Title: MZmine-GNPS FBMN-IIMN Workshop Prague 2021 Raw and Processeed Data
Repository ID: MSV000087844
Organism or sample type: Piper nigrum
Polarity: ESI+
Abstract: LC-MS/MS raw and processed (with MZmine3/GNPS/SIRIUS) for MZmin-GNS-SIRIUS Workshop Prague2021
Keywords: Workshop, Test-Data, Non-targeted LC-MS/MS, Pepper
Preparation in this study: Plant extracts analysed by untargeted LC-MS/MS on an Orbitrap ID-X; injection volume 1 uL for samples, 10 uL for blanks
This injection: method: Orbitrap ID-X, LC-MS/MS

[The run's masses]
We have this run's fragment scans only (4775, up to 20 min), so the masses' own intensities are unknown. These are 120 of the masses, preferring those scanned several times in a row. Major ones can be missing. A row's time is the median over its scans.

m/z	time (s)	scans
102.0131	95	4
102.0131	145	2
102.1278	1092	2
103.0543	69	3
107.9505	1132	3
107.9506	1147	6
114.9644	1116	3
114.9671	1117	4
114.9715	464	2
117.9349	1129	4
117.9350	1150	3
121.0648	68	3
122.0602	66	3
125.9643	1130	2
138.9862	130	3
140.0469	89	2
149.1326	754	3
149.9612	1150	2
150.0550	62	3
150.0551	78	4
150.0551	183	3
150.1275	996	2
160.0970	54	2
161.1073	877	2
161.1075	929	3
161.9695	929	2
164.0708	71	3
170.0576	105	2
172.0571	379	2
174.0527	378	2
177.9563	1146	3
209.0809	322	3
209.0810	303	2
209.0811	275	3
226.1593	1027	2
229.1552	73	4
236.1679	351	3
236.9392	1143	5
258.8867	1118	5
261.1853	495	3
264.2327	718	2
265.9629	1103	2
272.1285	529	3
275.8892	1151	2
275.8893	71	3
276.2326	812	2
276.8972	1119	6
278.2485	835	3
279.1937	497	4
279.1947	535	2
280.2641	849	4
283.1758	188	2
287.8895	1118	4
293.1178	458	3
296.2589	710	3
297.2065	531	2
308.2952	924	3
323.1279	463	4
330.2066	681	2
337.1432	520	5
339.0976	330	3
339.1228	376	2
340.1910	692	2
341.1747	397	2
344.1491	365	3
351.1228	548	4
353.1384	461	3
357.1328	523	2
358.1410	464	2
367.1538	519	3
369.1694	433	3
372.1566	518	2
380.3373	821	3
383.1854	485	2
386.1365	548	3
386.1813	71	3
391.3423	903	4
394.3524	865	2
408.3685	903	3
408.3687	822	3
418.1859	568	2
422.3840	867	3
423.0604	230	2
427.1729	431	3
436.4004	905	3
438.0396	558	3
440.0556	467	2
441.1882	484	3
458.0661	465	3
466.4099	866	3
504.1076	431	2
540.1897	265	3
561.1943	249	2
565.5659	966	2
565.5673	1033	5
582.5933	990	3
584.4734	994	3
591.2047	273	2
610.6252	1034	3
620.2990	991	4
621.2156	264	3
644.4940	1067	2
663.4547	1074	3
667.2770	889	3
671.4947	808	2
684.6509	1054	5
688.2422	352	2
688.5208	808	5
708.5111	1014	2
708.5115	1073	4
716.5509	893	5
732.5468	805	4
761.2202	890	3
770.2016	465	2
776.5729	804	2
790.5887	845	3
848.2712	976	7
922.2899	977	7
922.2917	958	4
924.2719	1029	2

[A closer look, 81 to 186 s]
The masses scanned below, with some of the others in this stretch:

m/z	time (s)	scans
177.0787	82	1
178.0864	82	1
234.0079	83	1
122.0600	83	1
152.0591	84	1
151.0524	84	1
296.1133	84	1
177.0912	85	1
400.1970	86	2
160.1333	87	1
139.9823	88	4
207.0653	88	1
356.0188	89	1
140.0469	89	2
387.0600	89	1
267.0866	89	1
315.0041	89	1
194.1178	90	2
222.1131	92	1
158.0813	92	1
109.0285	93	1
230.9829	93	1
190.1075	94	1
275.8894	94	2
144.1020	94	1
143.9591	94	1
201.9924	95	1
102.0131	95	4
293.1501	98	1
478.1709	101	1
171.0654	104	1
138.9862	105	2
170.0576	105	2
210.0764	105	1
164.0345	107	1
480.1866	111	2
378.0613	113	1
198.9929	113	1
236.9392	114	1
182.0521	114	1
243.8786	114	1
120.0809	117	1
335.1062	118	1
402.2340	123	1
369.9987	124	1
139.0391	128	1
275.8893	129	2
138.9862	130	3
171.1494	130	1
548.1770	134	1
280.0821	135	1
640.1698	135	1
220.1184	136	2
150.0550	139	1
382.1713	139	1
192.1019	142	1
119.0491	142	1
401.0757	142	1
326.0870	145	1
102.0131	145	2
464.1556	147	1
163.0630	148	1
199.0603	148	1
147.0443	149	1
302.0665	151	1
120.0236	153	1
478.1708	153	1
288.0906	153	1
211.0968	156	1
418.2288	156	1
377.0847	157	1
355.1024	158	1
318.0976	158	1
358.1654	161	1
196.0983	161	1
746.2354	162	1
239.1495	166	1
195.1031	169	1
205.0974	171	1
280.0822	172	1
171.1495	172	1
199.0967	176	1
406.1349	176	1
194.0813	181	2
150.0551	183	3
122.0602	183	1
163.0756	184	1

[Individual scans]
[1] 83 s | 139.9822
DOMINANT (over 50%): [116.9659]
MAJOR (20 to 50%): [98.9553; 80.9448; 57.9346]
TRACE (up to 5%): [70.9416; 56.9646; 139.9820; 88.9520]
Reads as inorganic or metal-containing ion. (p = 0.80)

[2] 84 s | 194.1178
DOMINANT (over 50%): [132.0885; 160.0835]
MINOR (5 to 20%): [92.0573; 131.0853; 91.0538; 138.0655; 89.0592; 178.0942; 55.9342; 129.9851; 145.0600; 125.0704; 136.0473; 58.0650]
Best ion formula, uncertain: C11H16NO2+. Some main peaks are unassigned, so the spectrum may be mixed.

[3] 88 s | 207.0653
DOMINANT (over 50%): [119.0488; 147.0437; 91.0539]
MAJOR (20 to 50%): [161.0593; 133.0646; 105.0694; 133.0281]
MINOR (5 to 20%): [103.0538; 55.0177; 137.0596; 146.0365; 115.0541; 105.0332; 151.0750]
Composition C11H11O4+; not identified further. (p = 1.00).
Peaks: 161.0593 C10H9O2+ loss of CH2O2 | 151.0750 C9H11O2+ loss of C2O2 | 147.0437 C9H7O2+ loss of C2H4O2 | 146.0365 C9H6O2+• | 137.0596 C8H9O2+ loss of C3H2O2 | 133.0646 C9H9O+ loss of C2H2O3 | 133.0281 C8H5O2+ loss of C3H6O2 | 119.0488 C8H7O+ loss of C3H4O3 | 115.0541 C9H7+ loss of C2H4O4 | 105.0694 C8H9+ | 105.0332 C7H5O+ | 103.0538 C8H7+ | 91.0539 C7H7+ | 55.0177 C3H3O+

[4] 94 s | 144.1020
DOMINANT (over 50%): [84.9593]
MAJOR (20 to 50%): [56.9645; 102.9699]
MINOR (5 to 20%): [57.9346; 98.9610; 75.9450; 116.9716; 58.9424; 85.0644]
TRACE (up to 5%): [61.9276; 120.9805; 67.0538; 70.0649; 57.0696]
Composition C7H14NO2+; not identified further. Possibly formed in the source. Some main peaks are unassigned, so the spectrum may be mixed.

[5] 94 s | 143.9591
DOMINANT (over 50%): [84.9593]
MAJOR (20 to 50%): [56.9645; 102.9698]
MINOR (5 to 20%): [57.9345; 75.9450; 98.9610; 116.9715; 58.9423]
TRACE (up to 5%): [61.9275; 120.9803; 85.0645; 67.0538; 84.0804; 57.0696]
Reads as inorganic or metal-containing ion. (p = 0.80)

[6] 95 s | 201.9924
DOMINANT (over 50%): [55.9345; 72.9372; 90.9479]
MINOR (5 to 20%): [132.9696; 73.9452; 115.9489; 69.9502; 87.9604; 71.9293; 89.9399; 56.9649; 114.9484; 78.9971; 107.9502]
Reads as inorganic or metal-containing ion. (p = 0.65)

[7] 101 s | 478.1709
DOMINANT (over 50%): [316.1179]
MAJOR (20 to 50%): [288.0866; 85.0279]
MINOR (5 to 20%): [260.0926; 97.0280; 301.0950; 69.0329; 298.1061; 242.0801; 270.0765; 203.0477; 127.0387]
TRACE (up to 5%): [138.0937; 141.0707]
C23H28NO10+; most likely C23H27NO10 as [M+H]+. No structure assigned. (p = 0.73).
Peaks: 316.1179 C17H18NO5+ | 298.1061 C17H16NO4+ | 288.0866 C15H14NO5+ | 242.0801 C14H12NO3+ | 127.0387 C6H7O3+ | 97.0280 C5H5O2+ | 85.0279 C4H5O2+ | 69.0329 C4H5O+

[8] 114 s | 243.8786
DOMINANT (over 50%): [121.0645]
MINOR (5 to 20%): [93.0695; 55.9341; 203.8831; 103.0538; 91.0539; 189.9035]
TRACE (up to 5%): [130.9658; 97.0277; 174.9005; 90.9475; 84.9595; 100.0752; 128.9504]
No formula scored well. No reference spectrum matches.

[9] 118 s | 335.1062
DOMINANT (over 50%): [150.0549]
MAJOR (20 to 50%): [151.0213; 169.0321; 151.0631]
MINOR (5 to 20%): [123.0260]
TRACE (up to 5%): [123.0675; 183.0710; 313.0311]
Best ion formula, uncertain: C16H19N2O4S+. (p = 0.79).
Peaks: 169.0321 C8H9O2S+ | 151.0631 C8H9NO2+• | 151.0213 C8H7OS+ | 150.0549 C8H8NO2+ | 123.0260 C7H7S+

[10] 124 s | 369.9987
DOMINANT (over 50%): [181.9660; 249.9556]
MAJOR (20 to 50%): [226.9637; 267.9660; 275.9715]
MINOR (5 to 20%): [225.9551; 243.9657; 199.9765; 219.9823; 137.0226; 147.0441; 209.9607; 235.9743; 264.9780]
Reads as inorganic or metal-containing ion. (p = 0.80)

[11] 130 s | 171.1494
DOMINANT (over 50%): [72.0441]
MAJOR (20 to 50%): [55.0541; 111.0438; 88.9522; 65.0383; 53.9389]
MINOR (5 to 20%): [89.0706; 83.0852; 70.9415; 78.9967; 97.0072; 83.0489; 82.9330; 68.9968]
C9H19N2O+; most likely C9H18N2O as [M+H]+. No structure assigned. (p = 0.91).
Possible structures for C9H18N2O [M+H]+ (probability): 3-Cyclohexyl-1,1-dimethylurea, CN(C)C(=O)NC1CCCCC1 45% | N,N,4,4,6-pentamethyl-5,6-dihydro-1,3-oxazin-2-amine, CC1CC(C)(C)N=C(N(C)C)O1 4% | other 51%
Peaks: 89.0706 C3H9N2O+ loss of C6H10 | 83.0852 C6H11+ loss of C3H8N2O | 83.0489 C5H7O+ loss of C4H12N2 | 72.0441 C3H6NO+ loss of C6H13N | 65.0383 C5H5+ | 55.0541 C4H7+

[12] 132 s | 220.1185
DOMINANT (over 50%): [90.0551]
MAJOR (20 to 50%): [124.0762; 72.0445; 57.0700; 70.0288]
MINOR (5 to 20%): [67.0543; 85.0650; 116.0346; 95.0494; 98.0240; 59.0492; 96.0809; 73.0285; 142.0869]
[M+H]+ of pantothenic acid (C9H17NO5); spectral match. CC(C)(CO)C(O)C(=O)NCCC(=O)O.
Peaks: 124.0762 C7H10NO+ | 116.0346 C4H6NO3+ | 98.0240 C4H4NO2+ | 96.0809 C6H10N+ | 95.0494 C6H7O+ | 90.0551 C3H8NO2+ | 85.0650 C5H9O+ | 73.0285 C3H5O2+ | 72.0445 C3H6NO+ | 70.0288 C3H4NO+ | 67.0543 C5H7+ | 59.0492 C3H7O+ | 57.0700 C4H9+

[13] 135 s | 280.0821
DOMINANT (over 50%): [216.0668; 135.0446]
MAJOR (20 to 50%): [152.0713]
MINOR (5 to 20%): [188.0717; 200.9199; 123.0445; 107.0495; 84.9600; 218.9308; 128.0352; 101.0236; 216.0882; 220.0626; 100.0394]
Fragments with one fitting formula: 107.0495 C7H7O+, 101.0236 C4H5O3+, 100.0394 C4H6NO2+. No formula scored well. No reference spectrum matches.

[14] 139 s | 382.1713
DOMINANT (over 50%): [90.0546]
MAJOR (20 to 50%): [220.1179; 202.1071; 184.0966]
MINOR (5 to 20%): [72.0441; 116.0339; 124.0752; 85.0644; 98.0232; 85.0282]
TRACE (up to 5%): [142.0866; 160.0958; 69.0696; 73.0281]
[M+H]+ of C15H27NO10; a weak lead is CC(C)(COC1OC(CO)C(O)C(O)C1O)C(O)C(=O)NCCC(=O)O or something close to it. (p = 0.67). Class: Fatty Acyls.
Possible structures for C15H27NO10 [M+H]+ (probability): CC(C)(COC1OC(CO)C(O)C(O)C1O)C(O)C(=O)NCCC(=O)O 23% | other 77%
Peaks: 220.1179 C9H18NO5+ | 202.1071 C9H16NO4+ | 184.0966 C9H14NO3+ | 142.0866 C7H12NO2+ | 124.0752 C7H10NO+ | 116.0339 C4H6NO3+ | 98.0232 C4H4NO2+ | 90.0546 C3H8NO2+ | 85.0644 C5H9O+ | 85.0282 C4H5O2+ | 72.0441 C3H6NO+

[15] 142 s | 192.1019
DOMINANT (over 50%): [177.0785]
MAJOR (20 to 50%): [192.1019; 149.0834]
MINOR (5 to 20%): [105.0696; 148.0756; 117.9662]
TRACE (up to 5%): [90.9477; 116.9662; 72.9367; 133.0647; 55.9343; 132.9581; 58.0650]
Composition C11H14NO2+; not identified further. (p = 0.99).
Peaks: 192.1019 C11H14NO2+ precursor | 177.0785 C10H11NO2+• | 149.0834 C9H11NO+• | 148.0756 C9H10NO+ loss of C2H4O | 133.0647 C9H9O+ loss of C2H5NO | 105.0696 C8H9+ loss of C3H5NO2

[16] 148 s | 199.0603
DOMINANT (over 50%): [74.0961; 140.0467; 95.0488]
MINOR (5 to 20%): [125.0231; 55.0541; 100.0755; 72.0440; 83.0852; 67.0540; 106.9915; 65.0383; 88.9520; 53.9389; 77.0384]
Composition C9H11O5+; not identified further. (p = 1.00). Class: Benzene and substituted derivatives.
Peaks: 140.0467 C7H8O3+• | 125.0231 C6H5O3+ loss of C3H6O2 | 95.0488 C6H7O+ | 83.0852 C6H11+ | 77.0384 C6H5+ | 67.0540 C5H7+ | 65.0383 C5H5+ | 55.0541 C4H7+

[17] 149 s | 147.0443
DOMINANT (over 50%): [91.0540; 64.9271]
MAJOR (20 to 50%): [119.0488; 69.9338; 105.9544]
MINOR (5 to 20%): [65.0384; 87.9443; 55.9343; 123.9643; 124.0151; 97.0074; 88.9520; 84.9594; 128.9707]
Composition C9H7O2+; not identified further. This scan alone may not settle the call. (p = 0.98).
Peaks: 119.0488 C8H7O+ loss of CO | 91.0540 C7H7+ loss of C2O2 | 65.0384 C5H5+ loss of C4H2O2

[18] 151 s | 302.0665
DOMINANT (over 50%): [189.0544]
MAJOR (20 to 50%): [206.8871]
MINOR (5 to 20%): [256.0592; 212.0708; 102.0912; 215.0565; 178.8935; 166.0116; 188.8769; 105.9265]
Ion C15H12NO6+; neutral C15H11NO6, RDBE 11; structure open.
Peaks: 256.0592 C14H10NO4+ loss of CH2O2 | 212.0708 C13H10NO2+ loss of C2H2O4 | 189.0544 C11H9O3+

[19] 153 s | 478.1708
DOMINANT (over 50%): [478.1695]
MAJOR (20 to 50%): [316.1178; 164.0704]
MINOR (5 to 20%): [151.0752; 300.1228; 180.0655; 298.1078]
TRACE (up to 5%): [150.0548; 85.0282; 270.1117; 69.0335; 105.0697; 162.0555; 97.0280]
Best ion formula, uncertain: C23H28NO10+. (p = 0.66).
Peaks: 478.1695 C23H28NO10+ precursor | 316.1178 C17H18NO5+ | 300.1228 C17H18NO4+ | 270.1117 C16H16NO3+ | 180.0655 C9H10NO3+ | 164.0704 C9H10NO2+ | 151.0752 C9H11O2+ | 150.0548 C8H8NO2+ | 85.0282 C4H5O2+

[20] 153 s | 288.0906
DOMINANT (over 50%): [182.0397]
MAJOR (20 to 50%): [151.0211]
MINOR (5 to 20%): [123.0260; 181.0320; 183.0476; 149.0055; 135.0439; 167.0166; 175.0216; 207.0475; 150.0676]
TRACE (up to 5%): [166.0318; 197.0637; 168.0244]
Composition C12H18NO5S+; not identified further. (p = 0.91).
Peaks: 207.0475 C11H11O2S+ | 183.0476 C9H11O2S+ | 182.0397 C9H10O2S+• | 181.0320 C9H9O2S+ | 175.0216 C10H7OS+ | 167.0166 C8H7O2S+ | 166.0318 C8H8NOS+ | 151.0211 C8H7OS+ | 149.0055 C8H5OS+ | 135.0439 C8H7O2+ | 123.0260 C7H7S+

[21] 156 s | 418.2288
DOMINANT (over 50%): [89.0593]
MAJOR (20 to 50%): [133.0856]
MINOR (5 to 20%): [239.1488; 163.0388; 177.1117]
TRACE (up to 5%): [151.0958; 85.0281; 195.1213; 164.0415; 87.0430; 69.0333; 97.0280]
C16H36NO11+; most likely C16H32O11 as [M+NH4]+. No structure assigned. (p = 0.97). Class: Organooxygen compounds.
Possible structures for C16H32O11 [M+NH4]+ (probability): OCCOCCOCCOCCOCCOC1OC(CO)C(O)C(O)C1O (in silico) 20% | other 80%
Peaks: 239.1488 C10H23O6+ | 195.1213 C8H19O5+ | 177.1117 C8H17O4+ | 163.0388 C9H7O3+ | 151.0958 C6H15O4+ | 133.0856 C6H13O3+ | 89.0593 C4H9O2+ | 85.0281 C4H5O2+

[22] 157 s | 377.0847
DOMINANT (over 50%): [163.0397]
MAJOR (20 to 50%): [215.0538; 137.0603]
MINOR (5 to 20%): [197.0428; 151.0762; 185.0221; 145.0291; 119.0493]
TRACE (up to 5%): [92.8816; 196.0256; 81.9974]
Composition C16H18NaO9+; not identified further. This scan alone may not settle the call.

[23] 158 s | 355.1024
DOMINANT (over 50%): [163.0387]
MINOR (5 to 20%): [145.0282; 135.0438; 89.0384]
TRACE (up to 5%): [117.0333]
Putatively Chlorogenic Acid (C16H18O9, [M+H]+): O=C(C=Cc1ccc(O)c(O)c1)OC1CC(O)(C(=O)O)CC(O)C1O Alternative with the same formula: Cryptochlorogenic acid (O=C(C=Cc1ccc(O)c(O)c1)OC1C(O)CC(O)(C(=O)O)CC1O). Compound class: Organic oxygen compounds / Organooxygen compounds.
Peaks: 163.0387 C9H7O3+ | 145.0282 C9H5O2+ | 135.0438 C8H7O2+ | 117.0333 C8H5O+ | 89.0384 C7H5+

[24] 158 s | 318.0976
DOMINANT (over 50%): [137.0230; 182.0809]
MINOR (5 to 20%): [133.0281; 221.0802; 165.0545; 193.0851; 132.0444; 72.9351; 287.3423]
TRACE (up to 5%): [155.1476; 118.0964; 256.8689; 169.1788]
C16H16NO6+; most likely C16H15NO6 as [M+H]+. No structure assigned. (p = 0.95).
Possible structures for C16H15NO6 [M+H]+ (probability): O=C(NC(Cc1ccc(O)cc1)C(=O)O)c1cccc(O)c1O 22% | O=C(NC(Cc1ccc(O)cc1)C(=O)O)c1ccc(O)cc1O 17% | other 61%
Peaks: 221.0802 C12H13O4+ loss of C4H3NO2 | 193.0851 C11H13O3+ | 182.0809 C9H12NO3+ | 165.0545 C9H9O3+ | 137.0230 C7H5O3+ | 133.0281 C8H5O2+ | 132.0444 C8H6NO+

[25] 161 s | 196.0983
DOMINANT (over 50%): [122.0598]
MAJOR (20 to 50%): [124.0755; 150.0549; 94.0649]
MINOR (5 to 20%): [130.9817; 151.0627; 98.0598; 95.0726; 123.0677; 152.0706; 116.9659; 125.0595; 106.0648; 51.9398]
Losses from the precursor: C2H6O to 150.0549. Fragments with one fitting formula: 152.0706 C8H10NO2+, 125.0595 C7H9O2+, 124.0755 C7H10NO+, 122.0598 C7H8NO+, 106.0648 C7H8N+, 98.0598 C5H8NO+, 94.0649 C6H8N+. No formula scored well. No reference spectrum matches.

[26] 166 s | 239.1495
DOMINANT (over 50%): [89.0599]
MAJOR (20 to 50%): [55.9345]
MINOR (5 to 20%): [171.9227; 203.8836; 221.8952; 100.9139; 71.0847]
[M+H]+ of C10H22O6; best candidate, uncertain: pentaethylene glycol, OCCOCCOCCOCCOCCO. (p = 0.51).
Possible structures for C10H22O6 [M+H]+ (probability): pentaethylene glycol, OCCOCCOCCOCCOCCO 51% | other 49%
Peaks: 89.0599 C4H9O2+ | 71.0847 C5H11+

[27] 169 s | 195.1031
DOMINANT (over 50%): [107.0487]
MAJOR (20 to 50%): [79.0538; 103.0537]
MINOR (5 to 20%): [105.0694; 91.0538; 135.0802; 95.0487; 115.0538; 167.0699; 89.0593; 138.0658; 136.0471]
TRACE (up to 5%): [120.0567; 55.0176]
C11H15O3+; most likely C11H14O3 as [M+H]+. No structure assigned. (p = 0.78).
Peaks: 167.0699 C9H11O3+ loss of C2H4 | 135.0802 C9H11O+ loss of C2H4O2 | 115.0538 C9H7+ | 107.0487 C7H7O+ loss of C4H8O2 | 105.0694 C8H9+ loss of C3H6O3 | 103.0537 C8H7+ loss of C3H8O3 | 95.0487 C6H7O+ | 91.0538 C7H7+ | 79.0538 C6H7+

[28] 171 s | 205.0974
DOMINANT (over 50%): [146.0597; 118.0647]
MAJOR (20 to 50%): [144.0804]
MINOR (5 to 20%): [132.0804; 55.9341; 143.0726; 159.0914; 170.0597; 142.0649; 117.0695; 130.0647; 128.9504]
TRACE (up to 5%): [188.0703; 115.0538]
Putatively Tryptophan (C11H12N2O2, [M+H]+): NC(Cc1c[nH]c2ccccc12)C(=O)O.
Peaks: 188.0703 C11H10NO2+ loss of NH3 | 170.0597 C11H8NO+ loss of H2O + NH3 | 159.0914 C10H11N2+ tryptophan immonium | 146.0597 C9H8NO+ loss of C2H5NO | 144.0804 C10H10N+ loss of CH3NO2 | 143.0726 C10H9N+• | 142.0649 C10H8N+ loss of CH5NO2 | 132.0804 C9H10N+ loss of C2H3NO2 | 130.0647 C9H8N+ indolylmethyl (quinolinium) | 118.0647 C8H8N+ loss of C3H5NO2 | 117.0695 C9H9+ loss of C2H4N2O2 | 115.0538 C9H7+ loss of C2H6N2O2

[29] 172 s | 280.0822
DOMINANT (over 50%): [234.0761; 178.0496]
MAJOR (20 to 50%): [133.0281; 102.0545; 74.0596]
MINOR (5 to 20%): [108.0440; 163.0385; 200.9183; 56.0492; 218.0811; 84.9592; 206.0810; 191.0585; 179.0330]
Best ion formula, uncertain: C13H14NO6+. (p = 0.59).
Peaks: 234.0761 C12H12NO4+ loss of CH2O2 | 218.0811 C12H12NO3+ loss of CH2O3 | 206.0810 C11H12NO3+ loss of C2H2O3 | 179.0330 C9H7O4+ | 178.0496 C9H8NO3+ | 163.0385 C9H7O3+ | 133.0281 C8H5O2+ | 108.0440 C6H6NO+ | 102.0545 C4H8NO2+ | 74.0596 C3H8NO+ | 56.0492 C3H6N+

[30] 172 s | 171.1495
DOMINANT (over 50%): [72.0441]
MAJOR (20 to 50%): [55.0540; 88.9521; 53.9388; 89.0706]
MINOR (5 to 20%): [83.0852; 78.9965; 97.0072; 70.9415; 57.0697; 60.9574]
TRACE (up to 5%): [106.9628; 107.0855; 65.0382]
C9H19N2O+; most likely C9H18N2O as [M+H]+. No structure assigned. (p = 0.90).
Possible structures for C9H18N2O [M+H]+ (probability): 3-Cyclohexyl-1,1-dimethylurea, CN(C)C(=O)NC1CCCCC1 48% | other 52%
Peaks: 107.0855 C8H11+ | 89.0706 C3H9N2O+ loss of C6H10 | 83.0852 C6H11+ loss of C3H8N2O | 72.0441 C3H6NO+ loss of C6H13N | 57.0697 C4H9+ | 55.0540 C4H7+

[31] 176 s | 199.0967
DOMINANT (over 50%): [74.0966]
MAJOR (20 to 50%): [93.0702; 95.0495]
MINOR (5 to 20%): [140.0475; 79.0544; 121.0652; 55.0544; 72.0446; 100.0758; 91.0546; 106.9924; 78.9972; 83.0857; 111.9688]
C10H15O4+; most likely C10H14O4 as [M+H]+. No structure assigned. Some main peaks are unassigned, so the spectrum may be mixed.

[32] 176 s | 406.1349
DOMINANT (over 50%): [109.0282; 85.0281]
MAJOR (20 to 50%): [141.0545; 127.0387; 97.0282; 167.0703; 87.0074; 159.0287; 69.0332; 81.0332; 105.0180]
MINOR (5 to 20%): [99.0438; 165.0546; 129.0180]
C16H24NO11+; most likely C16H20O11 as [M+NH4]+. No structure assigned. (p = 0.95). Class: Organooxygen compounds.
Possible structures for C16H20O11 [M+NH4]+ (probability): COc1cc(OC2OC(COC(=O)CC(=O)O)C(O)C(O)C2O)ccc1O (in silico) 13% | other 87%
Peaks: 167.0703 C9H11O3+ | 165.0546 C9H9O3+ | 159.0287 C6H7O5+ | 141.0545 C7H9O3+ | 129.0180 C5H5O4+ | 127.0387 C6H7O3+ | 109.0282 C6H5O2+ | 105.0180 C3H5O4+ | 99.0438 C5H7O2+ | 97.0282 C5H5O2+ | 87.0074 C3H3O3+ | 85.0281 C4H5O2+ | 81.0332 C5H5O+ | 69.0332 C4H5O+

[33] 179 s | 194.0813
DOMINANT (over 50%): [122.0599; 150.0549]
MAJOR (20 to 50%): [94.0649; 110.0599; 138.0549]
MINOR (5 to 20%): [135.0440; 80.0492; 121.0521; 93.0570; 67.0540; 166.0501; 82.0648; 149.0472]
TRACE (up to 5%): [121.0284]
Composition C10H12NO3+; not identified further. (p = 0.99).
Peaks: 166.0501 C8H8NO3+ loss of C2H4 | 150.0549 C8H8NO2+ loss of C2H4O | 138.0549 C7H8NO2+ loss of C3H4O | 135.0440 C8H7O2+ loss of C2H5NO | 122.0599 C7H8NO+ loss of C3H4O2 | 121.0284 C7H5O2+ loss of C3H7NO | 110.0599 C6H8NO+ loss of C4H4O2 | 94.0649 C6H8N+ | 82.0648 C5H8N+ | 80.0492 C5H6N+ | 67.0540 C5H7+

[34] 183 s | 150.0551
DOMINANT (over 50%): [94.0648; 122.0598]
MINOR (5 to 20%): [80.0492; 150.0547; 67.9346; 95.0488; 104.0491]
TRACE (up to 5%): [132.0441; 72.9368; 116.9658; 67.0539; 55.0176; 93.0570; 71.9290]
Composition C8H8NO2+; not identified further. (p = 1.00). Class: Pyridines and derivatives.
Peaks: 150.0547 C8H8NO2+ precursor | 132.0441 C8H6NO+ loss of H2O | 122.0598 C7H8NO+ loss of CO | 104.0491 C7H6N+ loss of CH2O2 | 95.0488 C6H7O+ loss of C2HNO | 94.0648 C6H8N+ loss of C2O2 | 80.0492 C5H6N+ loss of C3H2O2

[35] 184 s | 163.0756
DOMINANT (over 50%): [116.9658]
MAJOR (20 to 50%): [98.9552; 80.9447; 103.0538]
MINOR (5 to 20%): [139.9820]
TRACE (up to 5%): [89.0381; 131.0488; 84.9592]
Composition C10H11O2+; not identified further. Some main peaks are unassigned, so the spectrum may be mixed.

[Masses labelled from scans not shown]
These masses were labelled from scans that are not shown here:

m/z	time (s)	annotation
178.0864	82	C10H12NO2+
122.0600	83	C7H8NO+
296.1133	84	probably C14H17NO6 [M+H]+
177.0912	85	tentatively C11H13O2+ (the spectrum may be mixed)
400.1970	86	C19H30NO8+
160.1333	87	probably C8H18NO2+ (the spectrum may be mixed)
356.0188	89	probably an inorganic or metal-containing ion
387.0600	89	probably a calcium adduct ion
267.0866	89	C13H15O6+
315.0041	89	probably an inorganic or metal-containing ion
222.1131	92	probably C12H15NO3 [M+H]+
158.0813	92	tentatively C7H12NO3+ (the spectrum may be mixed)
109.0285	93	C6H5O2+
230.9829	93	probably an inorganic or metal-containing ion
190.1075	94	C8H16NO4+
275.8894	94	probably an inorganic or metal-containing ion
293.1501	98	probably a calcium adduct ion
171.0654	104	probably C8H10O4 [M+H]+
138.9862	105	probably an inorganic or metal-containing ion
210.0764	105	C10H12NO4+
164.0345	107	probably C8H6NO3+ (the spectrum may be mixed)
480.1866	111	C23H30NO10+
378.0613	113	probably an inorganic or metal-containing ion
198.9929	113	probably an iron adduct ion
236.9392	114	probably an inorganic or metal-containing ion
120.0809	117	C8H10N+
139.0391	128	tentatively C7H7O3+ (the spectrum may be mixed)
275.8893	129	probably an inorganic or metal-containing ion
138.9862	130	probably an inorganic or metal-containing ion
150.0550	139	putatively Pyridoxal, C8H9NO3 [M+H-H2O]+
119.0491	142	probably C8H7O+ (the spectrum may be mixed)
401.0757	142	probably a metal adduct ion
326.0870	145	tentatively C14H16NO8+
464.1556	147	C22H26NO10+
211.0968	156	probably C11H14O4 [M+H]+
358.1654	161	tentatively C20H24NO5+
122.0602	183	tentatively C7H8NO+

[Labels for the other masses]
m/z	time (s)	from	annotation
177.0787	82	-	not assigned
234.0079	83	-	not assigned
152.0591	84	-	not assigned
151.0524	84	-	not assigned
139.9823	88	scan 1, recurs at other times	probably an inorganic or metal-containing ion (perhaps background, or a peak's tail)
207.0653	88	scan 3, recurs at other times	C11H11O4+ (perhaps background, or a peak's tail)
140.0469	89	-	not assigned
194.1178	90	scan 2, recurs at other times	tentatively C11H16NO2+ (the spectrum may be mixed) (perhaps background, or a peak's tail)
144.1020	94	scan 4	probably C7H14NO2+ (the spectrum may be mixed)
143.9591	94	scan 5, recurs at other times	probably an inorganic or metal-containing ion (perhaps background, or a peak's tail)
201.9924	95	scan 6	probably an inorganic or metal-containing ion
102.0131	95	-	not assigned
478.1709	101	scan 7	probably C23H27NO10 [M+H]+
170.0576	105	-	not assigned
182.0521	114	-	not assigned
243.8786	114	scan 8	not assigned
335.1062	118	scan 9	tentatively C16H19N2O4S+
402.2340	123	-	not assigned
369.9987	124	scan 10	probably an inorganic or metal-containing ion
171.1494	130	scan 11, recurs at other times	probably C9H18N2O [M+H]+ (perhaps background, or a peak's tail)
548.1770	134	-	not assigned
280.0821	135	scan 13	not assigned
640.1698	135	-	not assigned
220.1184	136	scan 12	putatively pantothenic acid, C9H17NO5 [M+H]+
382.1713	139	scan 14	tentatively CC(C)(COC1OC(CO)C(O)C(O)C1O)C(O)C(=O)NCCC(=O)O or an isomer, C15H27NO10 [M+H]+
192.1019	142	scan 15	C11H14NO2+
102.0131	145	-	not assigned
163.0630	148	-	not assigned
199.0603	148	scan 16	C9H11O5+
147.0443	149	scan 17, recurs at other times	probably C9H7O2+ (perhaps background, or a peak's tail)
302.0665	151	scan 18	C15H12NO6+
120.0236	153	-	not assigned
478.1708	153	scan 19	tentatively C23H28NO10+
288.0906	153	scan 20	C12H18NO5S+
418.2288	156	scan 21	probably C16H32O11 [M+NH4]+
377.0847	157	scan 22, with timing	probably [M+Na]+ of the molecule that gives 355.1024 (putatively Chlorogenic Acid or an isomer)
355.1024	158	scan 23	putatively Chlorogenic Acid or an isomer, C16H18O9 [M+H]+
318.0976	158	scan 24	probably C16H15NO6 [M+H]+
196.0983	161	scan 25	not assigned
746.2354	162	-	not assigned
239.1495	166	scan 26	tentatively pentaethylene glycol, C10H22O6 [M+H]+, usually a lab contaminant
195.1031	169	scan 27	probably C11H14O3 [M+H]+
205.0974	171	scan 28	putatively Tryptophan, C11H12N2O2 [M+H]+
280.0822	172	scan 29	tentatively C13H14NO6+
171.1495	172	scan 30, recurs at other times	probably C9H18N2O [M+H]+ (perhaps background, or a peak's tail)
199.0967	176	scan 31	probably C10H14O4 [M+H]+ (the spectrum may be mixed)
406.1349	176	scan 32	probably C16H20O11 [M+NH4]+
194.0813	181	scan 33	C10H12NO3+
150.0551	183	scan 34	C8H8NO2+
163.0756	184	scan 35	probably C10H11O2+ (the spectrum may be mixed)

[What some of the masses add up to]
- At 158 s, 2 masses probably come from one molecule, putatively Chlorogenic Acid or an isomer (C16H18O9): 355.1024 [M+H]+ and 377.0847 [M+Na]+.